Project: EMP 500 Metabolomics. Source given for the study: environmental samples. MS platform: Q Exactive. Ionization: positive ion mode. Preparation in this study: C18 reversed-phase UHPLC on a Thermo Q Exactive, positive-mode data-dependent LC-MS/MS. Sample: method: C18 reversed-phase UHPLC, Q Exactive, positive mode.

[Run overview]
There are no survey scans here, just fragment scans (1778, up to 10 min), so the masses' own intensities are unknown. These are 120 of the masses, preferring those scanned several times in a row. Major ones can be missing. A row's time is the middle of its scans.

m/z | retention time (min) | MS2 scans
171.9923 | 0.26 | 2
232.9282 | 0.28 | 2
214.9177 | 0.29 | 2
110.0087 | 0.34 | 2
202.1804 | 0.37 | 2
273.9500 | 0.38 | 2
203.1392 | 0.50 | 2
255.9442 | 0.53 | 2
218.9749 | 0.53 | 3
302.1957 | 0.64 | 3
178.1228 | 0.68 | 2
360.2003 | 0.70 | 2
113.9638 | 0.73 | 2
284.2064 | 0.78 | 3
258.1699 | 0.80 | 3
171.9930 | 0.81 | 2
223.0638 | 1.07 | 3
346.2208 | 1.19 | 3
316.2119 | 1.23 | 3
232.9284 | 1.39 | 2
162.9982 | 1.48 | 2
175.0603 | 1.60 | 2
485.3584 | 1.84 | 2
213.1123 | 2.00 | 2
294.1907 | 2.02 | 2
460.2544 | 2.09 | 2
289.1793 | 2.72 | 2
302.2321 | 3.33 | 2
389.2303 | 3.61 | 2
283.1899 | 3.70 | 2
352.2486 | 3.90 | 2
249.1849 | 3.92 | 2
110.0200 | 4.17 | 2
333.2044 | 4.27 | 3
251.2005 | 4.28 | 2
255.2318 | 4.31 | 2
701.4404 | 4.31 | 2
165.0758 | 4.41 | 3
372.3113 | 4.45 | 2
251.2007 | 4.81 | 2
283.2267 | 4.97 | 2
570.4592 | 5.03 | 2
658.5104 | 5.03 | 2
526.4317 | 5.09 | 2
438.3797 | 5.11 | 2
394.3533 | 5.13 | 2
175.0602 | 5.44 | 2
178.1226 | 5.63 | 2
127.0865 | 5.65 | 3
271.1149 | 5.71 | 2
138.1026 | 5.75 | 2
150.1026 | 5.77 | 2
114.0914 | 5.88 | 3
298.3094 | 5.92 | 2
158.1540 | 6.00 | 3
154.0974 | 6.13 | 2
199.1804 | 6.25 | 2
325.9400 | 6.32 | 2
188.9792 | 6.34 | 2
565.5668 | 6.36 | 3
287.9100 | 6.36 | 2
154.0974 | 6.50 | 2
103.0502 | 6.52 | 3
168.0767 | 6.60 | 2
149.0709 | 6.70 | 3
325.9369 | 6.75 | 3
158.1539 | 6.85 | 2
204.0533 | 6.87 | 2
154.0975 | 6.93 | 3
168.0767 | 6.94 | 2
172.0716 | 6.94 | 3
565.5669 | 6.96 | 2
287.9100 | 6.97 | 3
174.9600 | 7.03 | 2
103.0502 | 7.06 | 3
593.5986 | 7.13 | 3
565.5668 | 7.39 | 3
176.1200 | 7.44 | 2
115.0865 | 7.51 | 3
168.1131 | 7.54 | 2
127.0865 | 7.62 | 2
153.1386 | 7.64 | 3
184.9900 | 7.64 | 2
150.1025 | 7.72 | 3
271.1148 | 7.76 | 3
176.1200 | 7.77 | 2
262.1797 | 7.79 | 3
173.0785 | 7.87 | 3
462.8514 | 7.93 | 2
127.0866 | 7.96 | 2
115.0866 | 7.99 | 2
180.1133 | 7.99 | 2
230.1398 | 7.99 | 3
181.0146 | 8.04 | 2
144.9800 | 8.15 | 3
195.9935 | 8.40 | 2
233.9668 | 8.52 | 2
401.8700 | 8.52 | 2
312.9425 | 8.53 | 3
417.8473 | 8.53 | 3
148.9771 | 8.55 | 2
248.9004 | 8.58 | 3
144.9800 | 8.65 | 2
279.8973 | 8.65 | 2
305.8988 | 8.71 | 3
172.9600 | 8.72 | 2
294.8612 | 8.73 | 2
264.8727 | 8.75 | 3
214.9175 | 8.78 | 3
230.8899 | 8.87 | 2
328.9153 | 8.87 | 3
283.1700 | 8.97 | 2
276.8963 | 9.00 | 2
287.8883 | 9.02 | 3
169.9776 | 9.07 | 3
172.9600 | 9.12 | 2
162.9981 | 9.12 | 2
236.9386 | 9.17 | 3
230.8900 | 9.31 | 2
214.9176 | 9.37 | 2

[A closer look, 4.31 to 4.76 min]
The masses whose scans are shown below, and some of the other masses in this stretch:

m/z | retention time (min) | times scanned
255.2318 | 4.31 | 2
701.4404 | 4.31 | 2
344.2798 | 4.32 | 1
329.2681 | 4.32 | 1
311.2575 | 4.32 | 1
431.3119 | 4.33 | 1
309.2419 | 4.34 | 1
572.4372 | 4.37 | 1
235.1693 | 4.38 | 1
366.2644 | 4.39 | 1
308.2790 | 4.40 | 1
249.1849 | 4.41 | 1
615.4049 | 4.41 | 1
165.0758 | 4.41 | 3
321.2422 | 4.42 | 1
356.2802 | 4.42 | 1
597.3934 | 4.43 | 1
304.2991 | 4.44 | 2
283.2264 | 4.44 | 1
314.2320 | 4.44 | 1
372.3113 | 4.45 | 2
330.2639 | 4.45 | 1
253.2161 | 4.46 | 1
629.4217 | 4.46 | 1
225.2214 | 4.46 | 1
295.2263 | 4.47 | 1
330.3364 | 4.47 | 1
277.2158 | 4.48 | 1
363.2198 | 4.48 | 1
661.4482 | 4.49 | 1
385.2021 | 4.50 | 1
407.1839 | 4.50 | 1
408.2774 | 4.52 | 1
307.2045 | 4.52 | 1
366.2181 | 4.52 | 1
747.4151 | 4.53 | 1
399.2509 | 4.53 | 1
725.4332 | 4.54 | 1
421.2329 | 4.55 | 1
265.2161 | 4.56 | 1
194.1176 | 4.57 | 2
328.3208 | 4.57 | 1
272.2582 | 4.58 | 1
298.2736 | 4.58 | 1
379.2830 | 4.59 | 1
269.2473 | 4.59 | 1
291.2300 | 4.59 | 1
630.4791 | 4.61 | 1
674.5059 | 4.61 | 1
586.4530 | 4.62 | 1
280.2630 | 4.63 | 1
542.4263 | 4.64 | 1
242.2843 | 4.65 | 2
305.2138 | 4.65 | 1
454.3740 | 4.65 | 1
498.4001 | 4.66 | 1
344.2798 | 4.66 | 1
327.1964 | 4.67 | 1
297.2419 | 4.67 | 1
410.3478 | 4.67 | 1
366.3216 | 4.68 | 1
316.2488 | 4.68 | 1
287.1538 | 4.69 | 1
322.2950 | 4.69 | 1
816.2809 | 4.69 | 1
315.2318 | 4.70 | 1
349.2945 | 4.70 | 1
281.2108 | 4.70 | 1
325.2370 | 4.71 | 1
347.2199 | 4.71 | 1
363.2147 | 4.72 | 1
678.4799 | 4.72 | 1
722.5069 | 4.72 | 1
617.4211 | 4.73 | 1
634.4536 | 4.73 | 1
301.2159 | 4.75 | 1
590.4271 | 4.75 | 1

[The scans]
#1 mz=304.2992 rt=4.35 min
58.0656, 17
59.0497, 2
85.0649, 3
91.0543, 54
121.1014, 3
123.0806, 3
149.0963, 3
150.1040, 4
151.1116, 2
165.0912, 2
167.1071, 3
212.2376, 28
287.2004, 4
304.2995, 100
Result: Tentatively Benzododecinium, CCCCCCCCCCCC[N+](C)(C)Cc1ccccc1 or a related isomer (C21H38N, [M]+). Likely class: Benzene and substituted derivatives.
Peak formulas, by exact mass:
304.2995: C21H38N+ (precursor)
212.2376: C14H30N+ (C7H8 lost)
121.1014: C9H13+ (C12H25N lost)
91.0543: C7H7+
58.0656: C3H8N+

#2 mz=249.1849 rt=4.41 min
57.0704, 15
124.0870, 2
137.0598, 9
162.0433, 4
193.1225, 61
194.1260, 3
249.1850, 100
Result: Likely 3',5'-Bis(tert-butyl)-4'-hydroxyacetophenone, CC(=O)c1cc(C(C)(C)C)c(O)c(C(C)(C)C)c1 (C16H24O2, [M+H]+).
Peak formulas, by exact mass:
249.1850: C16H25O2+ (precursor)
193.1225: C12H17O2+ (*c1cc(C(C)=O)cc(C(C)(C)C)c1O)
137.0598: C8H9O2+ (C8H16 lost)
57.0704: C4H9+ (*C(C)(C)C)
Structure candidates for C16H24O2 [M+H]+, most likely first:
76% 3',5'-Bis(tert-butyl)-4'-hydroxyacetophenone, CC(=O)c1cc(C(C)(C)C)c(O)c(C(C)(C)C)c1
3% 1-(3,5-ditert-butyl-2-hydroxyphenyl)ethanone, CC(=O)c1cc(C(C)(C)C)cc(C(C)(C)C)c1O
3% 7-tert-butyl-2,2,8-trimethyl-3,4-dihydrochromen-6-ol, Cc1c2c(cc(O)c1C(C)(C)C)CCC(C)(C)O2
18% not listed

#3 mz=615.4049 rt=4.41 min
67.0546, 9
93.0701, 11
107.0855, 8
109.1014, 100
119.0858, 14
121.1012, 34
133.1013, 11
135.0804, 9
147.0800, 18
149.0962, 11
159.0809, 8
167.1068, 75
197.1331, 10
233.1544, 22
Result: Likely formula C40H54O5 ([M+H]+, ion C40H55O5+).
Peak formulas, by exact mass:
233.1544: C15H21O2+
197.1331: C15H17+
167.1068: C10H15O2+
159.0809: C11H11O+
149.0962: C10H13O+
147.0800: C10H11O+
135.0804: C9H11O+
133.1013: C10H13+
121.1012: C9H13+
119.0858: C9H11+
109.1014: C8H13+
107.0855: C8H11+
93.0701: C7H9+
67.0546: C5H7+

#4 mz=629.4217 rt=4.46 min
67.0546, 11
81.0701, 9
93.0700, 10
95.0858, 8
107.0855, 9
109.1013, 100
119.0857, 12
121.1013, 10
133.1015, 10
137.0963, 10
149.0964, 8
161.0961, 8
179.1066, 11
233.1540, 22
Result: Ion formula probably C41H57O5+.
Peak formulas, by exact mass:
233.1540: C15H21O2+
179.1066: C11H15O2+
161.0961: C11H13O+
149.0964: C10H13O+
137.0963: C9H13O+
133.1015: C10H13+
121.1013: C9H13+
119.0857: C9H11+
109.1013: C8H13+
107.0855: C8H11+
95.0858: C7H11+
93.0700: C7H9+
81.0701: C6H9+
67.0546: C5H7+

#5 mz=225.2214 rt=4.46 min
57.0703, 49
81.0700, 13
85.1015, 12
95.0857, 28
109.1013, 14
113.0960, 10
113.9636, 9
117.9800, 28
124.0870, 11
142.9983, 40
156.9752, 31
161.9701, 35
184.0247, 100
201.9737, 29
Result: Composition C15H29O+; not identified further. Some main peaks are unassigned, so the spectrum may be mixed.

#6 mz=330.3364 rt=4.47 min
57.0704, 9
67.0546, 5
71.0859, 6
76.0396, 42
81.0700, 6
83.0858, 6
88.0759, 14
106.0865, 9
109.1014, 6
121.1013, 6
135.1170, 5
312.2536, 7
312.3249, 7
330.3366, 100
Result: Ion formula probably C20H44NO2+.
Peak formulas, by exact mass:
330.3366: C20H44NO2+ (precursor)
135.1170: C10H15+
121.1013: C9H13+
109.1014: C8H13+
106.0865: C4H12NO2+
88.0759: C4H10NO+
83.0858: C6H11+
81.0700: C6H9+
76.0396: C2H6NO2+
71.0859: C5H11+
67.0546: C5H7+
57.0704: C4H9+
Structure candidates for C20H40O2 [M+NH4]+, most likely first:
25% eicosanoate, CCCCCCCCCCCCCCCCCCCC(=O)O
75% not listed

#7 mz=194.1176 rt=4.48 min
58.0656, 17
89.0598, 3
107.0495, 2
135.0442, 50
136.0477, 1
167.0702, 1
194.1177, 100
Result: Likely formula C11H16NO2 ([M]+, ion C11H16NO2+).
Peak formulas, by exact mass:
194.1177: C11H16NO2+ (precursor)
135.0442: C8H7O2+ (C3H9N lost)
107.0495: C7H7O+ (C4H9NO lost)
58.0656: C3H8N+ (C8H8O2 lost)
Structure candidates for C11H16NO2 [M]+, most likely first:
57% (4-carboxyphenyl)methyl-trimethylazanium, C[N+](C)(C)Cc1ccc(C(=O)O)cc1
6% (3-carboxyphenyl)methyl-trimethylazanium, C[N+](C)(C)Cc1cccc(C(=O)O)c1
37% not listed

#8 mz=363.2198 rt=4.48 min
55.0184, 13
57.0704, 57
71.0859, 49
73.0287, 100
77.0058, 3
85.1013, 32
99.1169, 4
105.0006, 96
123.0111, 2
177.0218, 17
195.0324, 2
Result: Ion formula probably C18H35O5S+.
Peak formulas, by exact mass:
177.0218: C6H9O4S+ (C12H26O lost)
105.0006: C3H5O2S+
85.1013: C6H13+
73.0287: C3H5O2+
71.0859: C5H11+
57.0704: C4H9+
55.0184: C3H3O+
Structure candidates for C18H34O5S [M+H]+, most likely first:
17% CCCCCCCCCCCCOC(=O)CCS(=O)CCC(=O)O (in silico)
83% not listed

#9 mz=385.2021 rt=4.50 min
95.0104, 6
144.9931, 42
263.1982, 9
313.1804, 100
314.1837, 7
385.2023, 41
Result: Ion formula probably C18H34NaO5S+.
Peak formulas, by exact mass:
385.2023: C18H34NaO5S+ (precursor)
313.1804: C15H30NaO3S+ (C3H4O2 lost)
263.1982: C15H28NaO2+ (C3H6O3S lost)
144.9931: C3H6NaO3S+
95.0104: C3H4NaO2+
Structure candidates for C18H34O5S [M+Na]+, most likely first:
13% CCCCCCCCCCCCOC(=O)CCS(=O)CCC(=O)O (in silico)
87% not listed

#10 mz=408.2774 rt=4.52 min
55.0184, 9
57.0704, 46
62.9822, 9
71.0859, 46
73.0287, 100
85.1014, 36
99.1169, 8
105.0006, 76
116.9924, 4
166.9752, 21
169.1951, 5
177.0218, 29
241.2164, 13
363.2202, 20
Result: Ion formula probably C20H42NO5S+.
Peak formulas, by exact mass:
363.2202: C18H35O5S+ (C2H7N lost)
241.2164: C15H29O2+ (C5H13NO3S lost)
177.0218: C6H9O4S+
169.1951: C12H25+
105.0006: C3H5O2S+
99.1169: C7H15+
85.1014: C6H13+
73.0287: C3H5O2+
71.0859: C5H11+
57.0704: C4H9+
55.0184: C3H3O+

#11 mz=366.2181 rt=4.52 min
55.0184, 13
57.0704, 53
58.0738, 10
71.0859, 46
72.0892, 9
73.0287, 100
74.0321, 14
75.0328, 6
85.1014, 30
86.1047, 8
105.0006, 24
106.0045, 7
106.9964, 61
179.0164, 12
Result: Small ions: 85.1014 C6H13+, 73.0287 C3H5O2+, 71.0859 C5H11+, 57.0704 C4H9+, 55.0184 C3H3O+.

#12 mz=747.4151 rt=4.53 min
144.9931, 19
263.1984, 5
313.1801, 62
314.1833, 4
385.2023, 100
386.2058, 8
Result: Ion formula probably C36H68NaO10S2+.
Peak formulas, by exact mass:
263.1984: C15H28NaO2+
144.9931: C3H6NaO3S+

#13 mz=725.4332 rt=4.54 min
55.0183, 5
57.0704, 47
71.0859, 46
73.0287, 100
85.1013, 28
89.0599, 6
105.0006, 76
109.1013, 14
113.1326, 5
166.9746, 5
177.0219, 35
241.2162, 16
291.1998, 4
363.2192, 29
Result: Ion formula probably C36H69O10S2+. Another ion of the same compound would help confirm this.
Peak formulas, by exact mass:
291.1998: C15H31O3S+
241.2162: C15H29O2+
177.0219: C6H9O4S+
113.1326: C8H17+
109.1013: C8H13+
105.0006: C3H5O2S+
85.1013: C6H13+
73.0287: C3H5O2+
71.0859: C5H11+
57.0704: C4H9+
55.0183: C3H3O+

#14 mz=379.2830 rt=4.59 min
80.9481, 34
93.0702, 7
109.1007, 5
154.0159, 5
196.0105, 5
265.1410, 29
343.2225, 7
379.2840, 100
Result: Ion formula probably C23H39O4+. A better scan would help confirm this.

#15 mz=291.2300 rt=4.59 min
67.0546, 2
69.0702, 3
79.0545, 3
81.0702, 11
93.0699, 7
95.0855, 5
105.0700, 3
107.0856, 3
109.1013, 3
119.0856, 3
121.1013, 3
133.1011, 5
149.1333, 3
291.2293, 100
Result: Small ions: 133.1011 C10H13+, 121.1013 C9H13+, 119.0856 C9H11+, 109.1013 C8H13+, 107.0856 C8H11+, 105.0700 C8H9+, 95.0855 C7H11+, 93.0699 C7H9+, 81.0702 C6H9+, 79.0545 C6H7+, 69.0702 C5H9+, 67.0546 C5H7+.

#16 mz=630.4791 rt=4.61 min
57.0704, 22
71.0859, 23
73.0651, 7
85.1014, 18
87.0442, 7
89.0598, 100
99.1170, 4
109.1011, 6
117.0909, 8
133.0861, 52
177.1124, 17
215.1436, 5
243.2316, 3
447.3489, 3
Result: Tentatively CCCCCCCCCCCOCCOCCOCCOCCOCCOCCOCCOCCOCCOCCO or a related isomer (C31H64O11, [M+NH4]+). Likely class: Organooxygen compounds.
Peak formulas, by exact mass:
215.1436: C15H19O+
177.1124: C8H17O4+
133.0861: C6H13O3+
117.0909: C6H13O2+
109.1011: C8H13+
99.1170: C7H15+
89.0598: C4H9O2+
87.0442: C4H7O2+
85.1014: C6H13+
73.0651: C4H9O+
71.0859: C5H11+
57.0704: C4H9+

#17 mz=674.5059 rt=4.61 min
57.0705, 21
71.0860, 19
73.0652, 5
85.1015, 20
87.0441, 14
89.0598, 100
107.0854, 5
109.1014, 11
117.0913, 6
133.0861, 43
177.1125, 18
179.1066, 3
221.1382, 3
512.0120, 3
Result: Tentatively CCCCCCCCCCCOCCOCCOCCOCCOCCOCCOCCOCCOCCOCCOCCO or a related isomer (C33H68O12, [M+NH4]+). Likely class: Organooxygen compounds.
Peak formulas, by exact mass:
177.1125: C8H17O4+
133.0861: C6H13O3+
117.0913: C6H13O2+
109.1014: C8H13+
107.0854: C8H11+
89.0598: C4H9O2+
87.0441: C4H7O2+
85.1015: C6H13+
73.0652: C4H9O+
71.0860: C5H11+
57.0705: C4H9+

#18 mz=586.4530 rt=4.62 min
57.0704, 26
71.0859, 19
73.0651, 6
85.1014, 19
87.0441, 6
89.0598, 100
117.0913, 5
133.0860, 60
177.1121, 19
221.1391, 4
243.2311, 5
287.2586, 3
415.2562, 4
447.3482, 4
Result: Tentatively CCCCCCCCCCCOCCOCCOCCOCCOCCOCCOCCOCCOCCO or a related isomer (C29H60O10, [M+NH4]+). Likely class: Organooxygen compounds.
Peak formulas, by exact mass:
415.2562: C18H39O10+ (C11H25N lost)
243.2311: C15H31O2+
177.1121: C8H17O4+
133.0860: C6H13O3+
117.0913: C6H13O2+
89.0598: C4H9O2+
87.0441: C4H7O2+
85.1014: C6H13+
73.0651: C4H9O+
71.0859: C5H11+
57.0704: C4H9+

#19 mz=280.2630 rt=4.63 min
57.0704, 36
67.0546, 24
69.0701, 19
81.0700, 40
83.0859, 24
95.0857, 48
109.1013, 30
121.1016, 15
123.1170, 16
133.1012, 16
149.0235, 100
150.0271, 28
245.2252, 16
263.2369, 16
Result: Composition C18H34NO+; not identified further.
Peak formulas, by exact mass:
263.2369: C18H31O+ (NH3 lost)
133.1012: C10H13+
123.1170: C9H15+ (C9H19NO lost)
121.1016: C9H13+ (C9H21NO lost)
109.1013: C8H13+ (C10H21NO lost)
95.0857: C7H11+ (C11H23NO lost)
83.0859: C6H11+ (C12H23NO lost)
81.0700: C6H9+ (C12H25NO lost)
69.0701: C5H9+
67.0546: C5H7+
57.0704: C4H9+

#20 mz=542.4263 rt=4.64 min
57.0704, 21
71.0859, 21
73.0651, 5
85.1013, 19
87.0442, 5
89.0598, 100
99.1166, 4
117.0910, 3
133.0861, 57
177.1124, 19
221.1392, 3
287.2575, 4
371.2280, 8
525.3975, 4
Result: Tentatively CCCCCCCCCCCOCCOCCOCCOCCOCCOCCOCCOCCO or a related isomer (C27H56O9, [M+NH4]+). Likely class: Organooxygen compounds.
Peak formulas, by exact mass:
371.2280: C16H35O9+ (C11H25N lost)
177.1124: C8H17O4+
133.0861: C6H13O3+
89.0598: C4H9O2+
87.0442: C4H7O2+
85.1013: C6H13+
73.0651: C4H9O+
71.0859: C5H11+
57.0704: C4H9+

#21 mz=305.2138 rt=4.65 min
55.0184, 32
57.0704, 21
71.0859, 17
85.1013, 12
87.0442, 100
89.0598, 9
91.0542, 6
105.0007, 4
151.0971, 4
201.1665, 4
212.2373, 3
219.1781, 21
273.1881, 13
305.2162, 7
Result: Neutral losses: CH4O to 273.1881. Tentative formulas, best first: C16H33O3S+, score 0.54. The first would be C16H32O3S as [M+H]+. If C16H33O3S+: fragment formulas: 273.1881 C15H29O2S+, 219.1781 C12H27OS+, 91.0542 C7H7+, 87.0442 C4H7O2+, 85.1013 C6H13+, 71.0859 C5H11+, 57.0704 C4H9+, 55.0184 C3H3O+.

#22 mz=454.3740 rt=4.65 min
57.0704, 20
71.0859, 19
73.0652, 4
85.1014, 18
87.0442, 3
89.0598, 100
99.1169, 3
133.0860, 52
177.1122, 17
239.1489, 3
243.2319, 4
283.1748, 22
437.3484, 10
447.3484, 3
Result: Tentatively CCCCCCCCCCCOCCOCCOCCOCCOCCOCCO or a related isomer (C23H48O7, [M+NH4]+). Likely class: Organooxygen compounds.
Peak formulas, by exact mass:
437.3484: C23H49O7+ (NH3 lost)
283.1748: C12H27O7+ (C11H25N lost)
177.1122: C8H17O4+
133.0860: C6H13O3+
89.0598: C4H9O2+
85.1014: C6H13+
71.0859: C5H11+
57.0704: C4H9+

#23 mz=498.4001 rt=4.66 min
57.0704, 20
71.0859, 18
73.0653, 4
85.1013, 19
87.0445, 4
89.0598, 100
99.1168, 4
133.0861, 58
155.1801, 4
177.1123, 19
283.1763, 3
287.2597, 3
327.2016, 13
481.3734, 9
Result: Tentatively CCCCCCCCCCCOCCOCCOCCOCCOCCOCCOCCO or a related isomer (C25H52O8, [M+NH4]+). Likely class: Organooxygen compounds.
Peak formulas, by exact mass:
481.3734: C25H53O8+ (NH3 lost)
327.2016: C14H31O8+ (C11H25N lost)
177.1123: C8H17O4+
133.0861: C6H13O3+
99.1168: C7H15+
89.0598: C4H9O2+
85.1013: C6H13+
71.0859: C5H11+
57.0704: C4H9+

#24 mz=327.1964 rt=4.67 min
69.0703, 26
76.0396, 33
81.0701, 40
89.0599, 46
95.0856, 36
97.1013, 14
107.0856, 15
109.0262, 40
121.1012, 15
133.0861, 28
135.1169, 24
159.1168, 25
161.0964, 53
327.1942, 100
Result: Ion formula probably C21H27O3+. A better scan would help confirm this.
Peak formulas, by exact mass:
327.1942: C21H27O3+ (precursor)
161.0964: C11H13O+ (C10H14O2 lost)
159.1168: C12H15+ (C9H12O3 lost)
135.1169: C10H15+ (C11H12O3 lost)
121.1012: C9H13+
107.0856: C8H11+
97.1013: C7H13+
95.0856: C7H11+
81.0701: C6H9+
69.0703: C5H9+

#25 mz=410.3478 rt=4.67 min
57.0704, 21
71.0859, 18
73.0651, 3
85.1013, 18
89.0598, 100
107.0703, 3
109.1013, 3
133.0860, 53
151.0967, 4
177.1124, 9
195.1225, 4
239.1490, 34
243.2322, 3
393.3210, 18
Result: Tentatively 2-[2-[2-[2-(2-undecoxyethoxy)ethoxy]ethoxy]ethoxy]ethanol, CCCCCCCCCCCOCCOCCOCCOCCOCCO or a related isomer (C21H44O6, [M+NH4]+). Likely class: Organooxygen compounds.
Peak formulas, by exact mass:
393.3210: C21H45O6+ (NH3 lost)
239.1490: C10H23O6+ (C11H25N lost)
151.0967: C6H15O4+
85.1013: C6H13+
71.0859: C5H11+
57.0704: C4H9+

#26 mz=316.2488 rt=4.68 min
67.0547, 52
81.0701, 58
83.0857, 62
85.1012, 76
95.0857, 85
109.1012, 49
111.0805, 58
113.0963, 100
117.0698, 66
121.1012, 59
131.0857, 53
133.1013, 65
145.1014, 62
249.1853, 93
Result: Composition C17H34NO4+; not identified further. A better scan would help confirm this.
Peak formulas, by exact mass:
249.1853: C16H25O2+
145.1014: C11H13+
133.1013: C10H13+
131.0857: C10H11+
121.1012: C9H13+
117.0698: C9H9+
113.0963: C7H13O+
111.0805: C7H11O+
109.1012: C8H13+
95.0857: C7H11+
85.1012: C6H13+
83.0857: C6H11+
81.0701: C6H9+
67.0547: C5H7+

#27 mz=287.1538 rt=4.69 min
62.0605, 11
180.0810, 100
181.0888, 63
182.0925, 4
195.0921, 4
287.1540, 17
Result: Likely formula C20H18N2 ([M+H]+, ion C20H19N2+).
Peak formulas, by exact mass:
287.1540: C20H19N2+ (precursor)
181.0888: C13H11N+•
180.0810: C13H10N+ (C7H9N lost)

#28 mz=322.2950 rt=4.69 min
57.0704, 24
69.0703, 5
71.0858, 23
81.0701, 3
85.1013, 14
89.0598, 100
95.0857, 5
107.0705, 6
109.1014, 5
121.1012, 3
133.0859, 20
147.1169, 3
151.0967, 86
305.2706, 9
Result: [M+NH4]+ of C17H36O4; probably 2-[2-(2-undecoxyethoxy)ethoxy]ethanol, CCCCCCCCCCCOCCOCCOCCO or a near isomer. Likely class: Organooxygen compounds.
Peak formulas, by exact mass:
151.0967: C6H15O4+ (C11H25N lost)
109.1014: C8H13+
107.0705: C4H11O3+
95.0857: C7H11+
85.1013: C6H13+
71.0858: C5H11+
69.0703: C5H9+
57.0704: C4H9+

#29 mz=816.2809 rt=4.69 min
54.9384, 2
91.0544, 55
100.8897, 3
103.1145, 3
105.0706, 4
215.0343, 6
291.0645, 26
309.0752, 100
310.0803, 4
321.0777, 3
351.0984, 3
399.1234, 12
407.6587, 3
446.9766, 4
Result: Ion formula probably C50H42NO10+.
Peak formulas, by exact mass:
399.1234: C25H19O5+
309.0752: C18H13O5+
291.0645: C18H11O4+
215.0343: C12H7O4+
91.0544: C7H7+
Structure candidates for C50H38O10 [M+NH4]+, most likely first:
45% O=C(Cc1ccccc1)Oc1c(OC(=O)Cc2ccccc2)c(-c2ccc(O)cc2)c(OC(=O)Cc2ccccc2)c(OC(=O)Cc2ccccc2)c1-c1ccc(O)cc1
55% not listed

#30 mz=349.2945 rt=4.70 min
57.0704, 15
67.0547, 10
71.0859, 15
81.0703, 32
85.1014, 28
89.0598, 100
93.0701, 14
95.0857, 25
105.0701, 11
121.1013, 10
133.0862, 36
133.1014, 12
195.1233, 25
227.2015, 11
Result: Tentatively 2-[2-[2-(2-undecoxyethoxy)ethoxy]ethoxy]ethanol, CCCCCCCCCCCOCCOCCOCCOCCO or a related isomer (C19H40O5, [M+H]+). Likely class: Organooxygen compounds.
Peak formulas, by exact mass:
195.1233: C8H19O5+ (C11H22 lost)
133.1014: C10H13+
121.1013: C9H13+
105.0701: C8H9+
95.0857: C7H11+
93.0701: C7H9+
85.1014: C6H13+
81.0703: C6H9+
71.0859: C5H11+
67.0547: C5H7+
57.0704: C4H9+

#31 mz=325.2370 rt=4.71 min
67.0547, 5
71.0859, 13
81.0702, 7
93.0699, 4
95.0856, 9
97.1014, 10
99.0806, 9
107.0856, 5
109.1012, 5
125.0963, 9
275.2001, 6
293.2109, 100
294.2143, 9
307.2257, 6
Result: A weak lead: FA 18:3;O2 methyl ester, C19H32O4, [M+H]+.
Peak formulas, by exact mass:
307.2257: C19H31O3+ (H2O lost)
293.2109: C18H29O3+ (CH4O lost)
275.2001: C18H27O2+
125.0963: C8H13O+
109.1012: C8H13+
107.0856: C8H11+
99.0806: C6H11O+
97.1014: C7H13+
95.0856: C7H11+
93.0699: C7H9+
81.0702: C6H9+
71.0859: C5H11+
67.0547: C5H7+

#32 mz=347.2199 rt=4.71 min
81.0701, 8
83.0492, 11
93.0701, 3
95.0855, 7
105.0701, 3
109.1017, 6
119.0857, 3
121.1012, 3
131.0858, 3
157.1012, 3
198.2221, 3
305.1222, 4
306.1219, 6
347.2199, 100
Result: Elutes with scan 31, and the two masses fit one molecule, C19H32O4, as [M+H]+ there and [M+Na]+ here. From this scan alone: Small ions: 157.1012 C12H13+, 131.0858 C10H11+, 121.1012 C9H13+, 119.0857 C9H11+, 109.1017 C8H13+, 105.0701 C8H9+, 95.0855 C7H11+, 93.0701 C7H9+, 83.0492 C5H7O+, 81.0701 C6H9+.

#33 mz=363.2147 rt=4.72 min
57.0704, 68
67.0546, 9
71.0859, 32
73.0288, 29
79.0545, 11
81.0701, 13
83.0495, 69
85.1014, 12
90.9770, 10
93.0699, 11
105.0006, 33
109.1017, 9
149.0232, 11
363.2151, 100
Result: Ion formula probably C19H32NaO5+. Another ion of the same compound would help confirm this.
Peak formulas, by exact mass:
363.2151: C19H32NaO5+ (precursor)
149.0232: C8H5O3+
109.1017: C8H13+
93.0699: C7H9+
85.1014: C6H13+
83.0495: C5H7O+
81.0701: C6H9+
79.0545: C6H7+
73.0288: C3H5O2+
71.0859: C5H11+
67.0546: C5H7+
57.0704: C4H9+

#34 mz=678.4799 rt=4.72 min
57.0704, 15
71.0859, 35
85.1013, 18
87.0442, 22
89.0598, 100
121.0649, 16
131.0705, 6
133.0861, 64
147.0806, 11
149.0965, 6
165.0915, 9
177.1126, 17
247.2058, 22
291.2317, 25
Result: Tentatively CCCCCCCCCc1ccc(OCCOCCOCCOCCOCCOCCOCCOCCOCCOCCO)cc1 or a related isomer (C35H64O11, [M+NH4]+). Likely class: Phenol ethers.
Peak formulas, by exact mass:
291.2317: C19H31O2+
247.2058: C17H27O+
177.1126: C8H17O4+
165.0915: C10H13O2+
149.0965: C10H13O+
147.0806: C10H11O+
133.0861: C6H13O3+
131.0705: C6H11O3+
121.0649: C8H9O+
89.0598: C4H9O2+
87.0442: C4H7O2+
85.1013: C6H13+
71.0859: C5H11+
57.0704: C4H9+
Structure candidates for C35H64O11 [M+NH4]+, most likely first:
18% CCCCCCCCCc1ccc(OCCOCCOCCOCCOCCOCCOCCOCCOCCOCCO)cc1
14% CCCCCCC(C)(C)c1ccc(OCCOCCOCCOCCOCCOCCOCCOCCOCCOCCO)cc1
6% CC(C)CC(C)CC(C)c1ccc(OCCOCCOCCOCCOCCOCCOCCOCCOCCOCCO)cc1
62% not listed

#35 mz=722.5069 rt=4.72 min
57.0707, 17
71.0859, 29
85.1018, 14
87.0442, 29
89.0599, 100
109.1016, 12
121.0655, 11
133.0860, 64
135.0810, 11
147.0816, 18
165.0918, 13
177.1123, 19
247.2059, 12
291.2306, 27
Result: Tentatively CCCCCCCCCc1ccc(OCCOCCOCCOCCOCCOCCOCCOCCOCCOCCOCCO)cc1 or a related isomer (C37H68O12, [M+NH4]+). Likely class: Phenol ethers.
Peak formulas, by exact mass:
247.2059: C17H27O+
177.1123: C8H17O4+
165.0918: C10H13O2+
147.0816: C10H11O+
135.0810: C9H11O+
133.0860: C6H13O3+
121.0655: C8H9O+
109.1016: C8H13+
89.0599: C4H9O2+
87.0442: C4H7O2+
85.1018: C6H13+
71.0859: C5H11+
57.0707: C4H9+
Structure candidates for C37H68O12 [M+NH4]+, most likely first:
37% CCCCCCCCCc1ccc(OCCOCCOCCOCCOCCOCCOCCOCCOCCOCCOCCO)cc1
11% CCCCCCC(C)(C)c1ccc(OCCOCCOCCOCCOCCOCCOCCOCCOCCOCCOCCO)cc1
6% CCC(C)CCC(CC)c1ccc(OCCOCCOCCOCCOCCOCCOCCOCCOCCOCCOCCO)cc1
46% not listed

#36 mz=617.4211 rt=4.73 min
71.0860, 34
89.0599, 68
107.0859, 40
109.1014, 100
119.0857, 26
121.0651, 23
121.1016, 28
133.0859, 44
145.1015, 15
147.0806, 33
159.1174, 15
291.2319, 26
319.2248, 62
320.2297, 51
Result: Likely formula C40H56O5 ([M+H]+, ion C40H57O5+). Likely class: Prenol lipids. A better scan would help confirm this.
Peak formulas, by exact mass:
291.2319: C19H31O2+
159.1174: C12H15+
147.0806: C10H11O+
145.1015: C11H13+
121.1016: C9H13+
121.0651: C8H9O+
119.0857: C9H11+
109.1014: C8H13+
107.0859: C8H11+
71.0860: C5H11+
Structure candidates for C40H56O5 [M+H]+, most likely first:
36% Fucoxanthinol, CC(C=C=C1C(C)(C)CC(O)CC1(C)O)=CC=CC(C)=CC=CC=C(C)C=CC=C(C)C(=O)CC12OC1(C)CC(O)CC2(C)C
4% Allenicmytiloxanthin, CC(C=C=C1C(C)(C)CC(O)CC1(C)O)=CC=CC(C)=CC=CC=C(C)C=CC=C(C)C(O)=CC(=O)C1(C)CC(O)CC1(C)C
4% CC(C=CC=C(C)C=CC12OC1(C)CC(O)CC2(C)C)=CC=CC=C(C)C=CC=C(C=C=C1C(C)(C)CC(O)CC1(C)O)CO
56% not listed

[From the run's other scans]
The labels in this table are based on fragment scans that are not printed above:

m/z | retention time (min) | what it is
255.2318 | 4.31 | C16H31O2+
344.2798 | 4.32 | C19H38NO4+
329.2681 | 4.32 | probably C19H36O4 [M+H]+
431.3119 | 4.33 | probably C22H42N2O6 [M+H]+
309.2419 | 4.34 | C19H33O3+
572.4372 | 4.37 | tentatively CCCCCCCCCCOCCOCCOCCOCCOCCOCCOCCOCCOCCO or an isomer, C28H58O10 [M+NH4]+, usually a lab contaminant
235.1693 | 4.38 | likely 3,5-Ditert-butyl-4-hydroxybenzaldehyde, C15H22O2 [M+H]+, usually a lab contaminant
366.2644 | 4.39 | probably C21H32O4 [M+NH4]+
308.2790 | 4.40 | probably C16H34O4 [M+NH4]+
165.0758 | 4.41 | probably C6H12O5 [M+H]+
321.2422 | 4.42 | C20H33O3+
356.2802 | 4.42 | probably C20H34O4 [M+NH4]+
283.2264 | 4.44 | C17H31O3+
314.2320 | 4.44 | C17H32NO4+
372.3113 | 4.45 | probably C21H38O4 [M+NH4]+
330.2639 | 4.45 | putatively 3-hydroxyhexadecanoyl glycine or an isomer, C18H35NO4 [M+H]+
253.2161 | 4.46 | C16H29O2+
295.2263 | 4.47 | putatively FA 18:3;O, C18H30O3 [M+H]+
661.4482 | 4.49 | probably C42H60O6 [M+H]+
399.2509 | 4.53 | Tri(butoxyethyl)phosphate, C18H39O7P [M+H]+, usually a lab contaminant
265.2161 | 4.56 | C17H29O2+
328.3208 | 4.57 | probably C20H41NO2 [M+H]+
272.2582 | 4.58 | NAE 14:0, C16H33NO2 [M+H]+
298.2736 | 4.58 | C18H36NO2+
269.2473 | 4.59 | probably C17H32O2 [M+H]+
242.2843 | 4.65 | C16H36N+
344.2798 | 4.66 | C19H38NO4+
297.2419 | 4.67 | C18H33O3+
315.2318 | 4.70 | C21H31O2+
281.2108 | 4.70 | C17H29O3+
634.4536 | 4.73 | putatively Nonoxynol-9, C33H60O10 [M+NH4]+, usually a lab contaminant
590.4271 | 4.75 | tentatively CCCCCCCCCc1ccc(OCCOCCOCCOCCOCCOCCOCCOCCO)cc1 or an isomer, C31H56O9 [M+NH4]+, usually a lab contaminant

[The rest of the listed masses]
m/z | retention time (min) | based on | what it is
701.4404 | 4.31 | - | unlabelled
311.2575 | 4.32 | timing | probably [M+H-H2O]+ of the molecule that gives 329.2681 (C19H36O4)
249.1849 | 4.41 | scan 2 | likely 3',5'-Bis(tert-butyl)-4'-hydroxyacetophenone, C16H24O2 [M+H]+, usually a lab contaminant
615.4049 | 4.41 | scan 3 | probably C40H54O5 [M+H]+
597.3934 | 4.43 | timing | probably [M+H-H2O]+ of the molecule that gives 615.4049 (C40H54O5)
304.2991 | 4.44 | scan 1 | tentatively Benzododecinium or an isomer, C21H38N [M]+, usually a lab contaminant
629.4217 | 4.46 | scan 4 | tentatively C41H57O5+
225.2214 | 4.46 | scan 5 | probably C15H29O+ (the spectrum may be mixed)
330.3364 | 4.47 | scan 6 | tentatively C20H44NO2+
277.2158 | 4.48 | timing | probably [M+H-H2O]+ of the molecule that gives 295.2263 (putatively FA 18:3;O)
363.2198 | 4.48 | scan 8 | tentatively C18H35O5S+
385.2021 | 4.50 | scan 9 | tentatively C18H34NaO5S+
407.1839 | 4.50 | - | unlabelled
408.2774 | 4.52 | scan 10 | tentatively C20H42NO5S+
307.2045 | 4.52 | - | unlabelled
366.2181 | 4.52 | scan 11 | unlabelled
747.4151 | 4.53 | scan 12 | tentatively C36H68NaO10S2+
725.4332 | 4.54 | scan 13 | tentatively C36H69O10S2+
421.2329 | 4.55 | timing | probably [M+Na]+ of the molecule that gives 399.2509 (Tri(butoxyethyl)phosphate), usually a lab contaminant
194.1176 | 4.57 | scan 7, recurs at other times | probably C11H16NO2 [M]+ (perhaps background, or a peak's tail)
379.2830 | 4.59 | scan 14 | tentatively C23H39O4+
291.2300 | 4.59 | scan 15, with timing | probably [M+Na]+ of the molecule that gives 269.2473 (C17H32O2)
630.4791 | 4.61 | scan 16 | tentatively CCCCCCCCCCCOCCOCCOCCOCCOCCOCCOCCOCCOCCOCCO or an isomer, C31H64O11 [M+NH4]+, usually a lab contaminant
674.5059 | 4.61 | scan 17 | tentatively CCCCCCCCCCCOCCOCCOCCOCCOCCOCCOCCOCCOCCOCCOCCO or an isomer, C33H68O12 [M+NH4]+, usually a lab contaminant
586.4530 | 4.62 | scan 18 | tentatively CCCCCCCCCCCOCCOCCOCCOCCOCCOCCOCCOCCOCCO or an isomer, C29H60O10 [M+NH4]+, usually a lab contaminant
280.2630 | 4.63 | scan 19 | C18H34NO+
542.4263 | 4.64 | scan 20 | tentatively CCCCCCCCCCCOCCOCCOCCOCCOCCOCCOCCOCCO or an isomer, C27H56O9 [M+NH4]+, usually a lab contaminant
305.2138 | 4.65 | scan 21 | unlabelled
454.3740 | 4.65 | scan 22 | tentatively CCCCCCCCCCCOCCOCCOCCOCCOCCOCCO or an isomer, C23H48O7 [M+NH4]+, usually a lab contaminant
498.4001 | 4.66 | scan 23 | tentatively CCCCCCCCCCCOCCOCCOCCOCCOCCOCCOCCO or an isomer, C25H52O8 [M+NH4]+, usually a lab contaminant
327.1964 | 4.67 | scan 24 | tentatively C21H27O3+
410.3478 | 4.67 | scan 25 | tentatively 2-[2-[2-[2-(2-undecoxyethoxy)ethoxy]ethoxy]ethoxy]ethanol or an isomer, C21H44O6 [M+NH4]+, usually a lab contaminant
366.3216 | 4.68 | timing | probably [M+NH4]+ of the molecule that gives 349.2945 (C19H40O5), usually a lab contaminant
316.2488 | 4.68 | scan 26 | probably C17H34NO4+
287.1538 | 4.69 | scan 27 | probably C20H18N2 [M+H]+
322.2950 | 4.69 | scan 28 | likely 2-[2-(2-undecoxyethoxy)ethoxy]ethanol or an isomer, C17H36O4 [M+NH4]+, usually a lab contaminant
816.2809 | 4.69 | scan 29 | tentatively C50H42NO10+
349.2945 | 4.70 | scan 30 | tentatively 2-[2-[2-(2-undecoxyethoxy)ethoxy]ethoxy]ethanol or an isomer, C19H40O5 [M+H]+, usually a lab contaminant
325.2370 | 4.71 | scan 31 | tentatively FA 18:3;O2 methyl ester, C19H32O4 [M+H]+
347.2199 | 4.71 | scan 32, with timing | probably [M+Na]+ of the molecule that gives 325.2370 (tentatively FA 18:3;O2 methyl ester)
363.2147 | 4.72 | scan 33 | tentatively C19H32NaO5+
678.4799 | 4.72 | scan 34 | tentatively CCCCCCCCCc1ccc(OCCOCCOCCOCCOCCOCCOCCOCCOCCOCCO)cc1 or an isomer, C35H64O11 [M+NH4]+, usually a lab contaminant
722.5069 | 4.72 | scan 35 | tentatively CCCCCCCCCc1ccc(OCCOCCOCCOCCOCCOCCOCCOCCOCCOCCOCCO)cc1 or an isomer, C37H68O12 [M+NH4]+, usually a lab contaminant
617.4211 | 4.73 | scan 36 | probably C40H56O5 [M+H]+
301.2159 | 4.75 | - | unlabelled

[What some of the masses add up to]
- At 4.32 min, 2 masses probably come from one molecule, C19H36O4: 329.2681 [M+H]+ and 311.2575 [M+H-H2O]+.
- At 4.41 min, 2 masses probably come from one molecule, C40H54O5: 615.4049 [M+H]+ and 597.3934 [M+H-H2O]+.
- At 4.47 min, 2 masses probably come from one molecule, putatively FA 18:3;O (C18H30O3): 295.2263 [M+H]+ and 277.2158 [M+H-H2O]+.
- At 4.53 min, 2 masses probably come from one molecule, Tri(butoxyethyl)phosphate (C18H39O7P), usually a lab contaminant: 399.2509 [M+H]+ and 421.2329 [M+Na]+.
- At 4.59 min, 2 masses probably come from one molecule, C17H32O2: 269.2473 [M+H]+ and 291.2300 [M+Na]+.
- At 4.70 min, 2 masses probably come from one molecule, tentatively 2-[2-[2-(2-undecoxyethoxy)ethoxy]ethoxy]ethanol or an isomer (C19H40O5), usually a lab contaminant: 349.2945 [M+H]+ and 366.3216 [M+NH4]+.
- At 4.71 min, 2 masses probably come from one molecule, tentatively FA 18:3;O2 methyl ester (C19H32O4): 325.2370 [M+H]+ and 347.2199 [M+Na]+.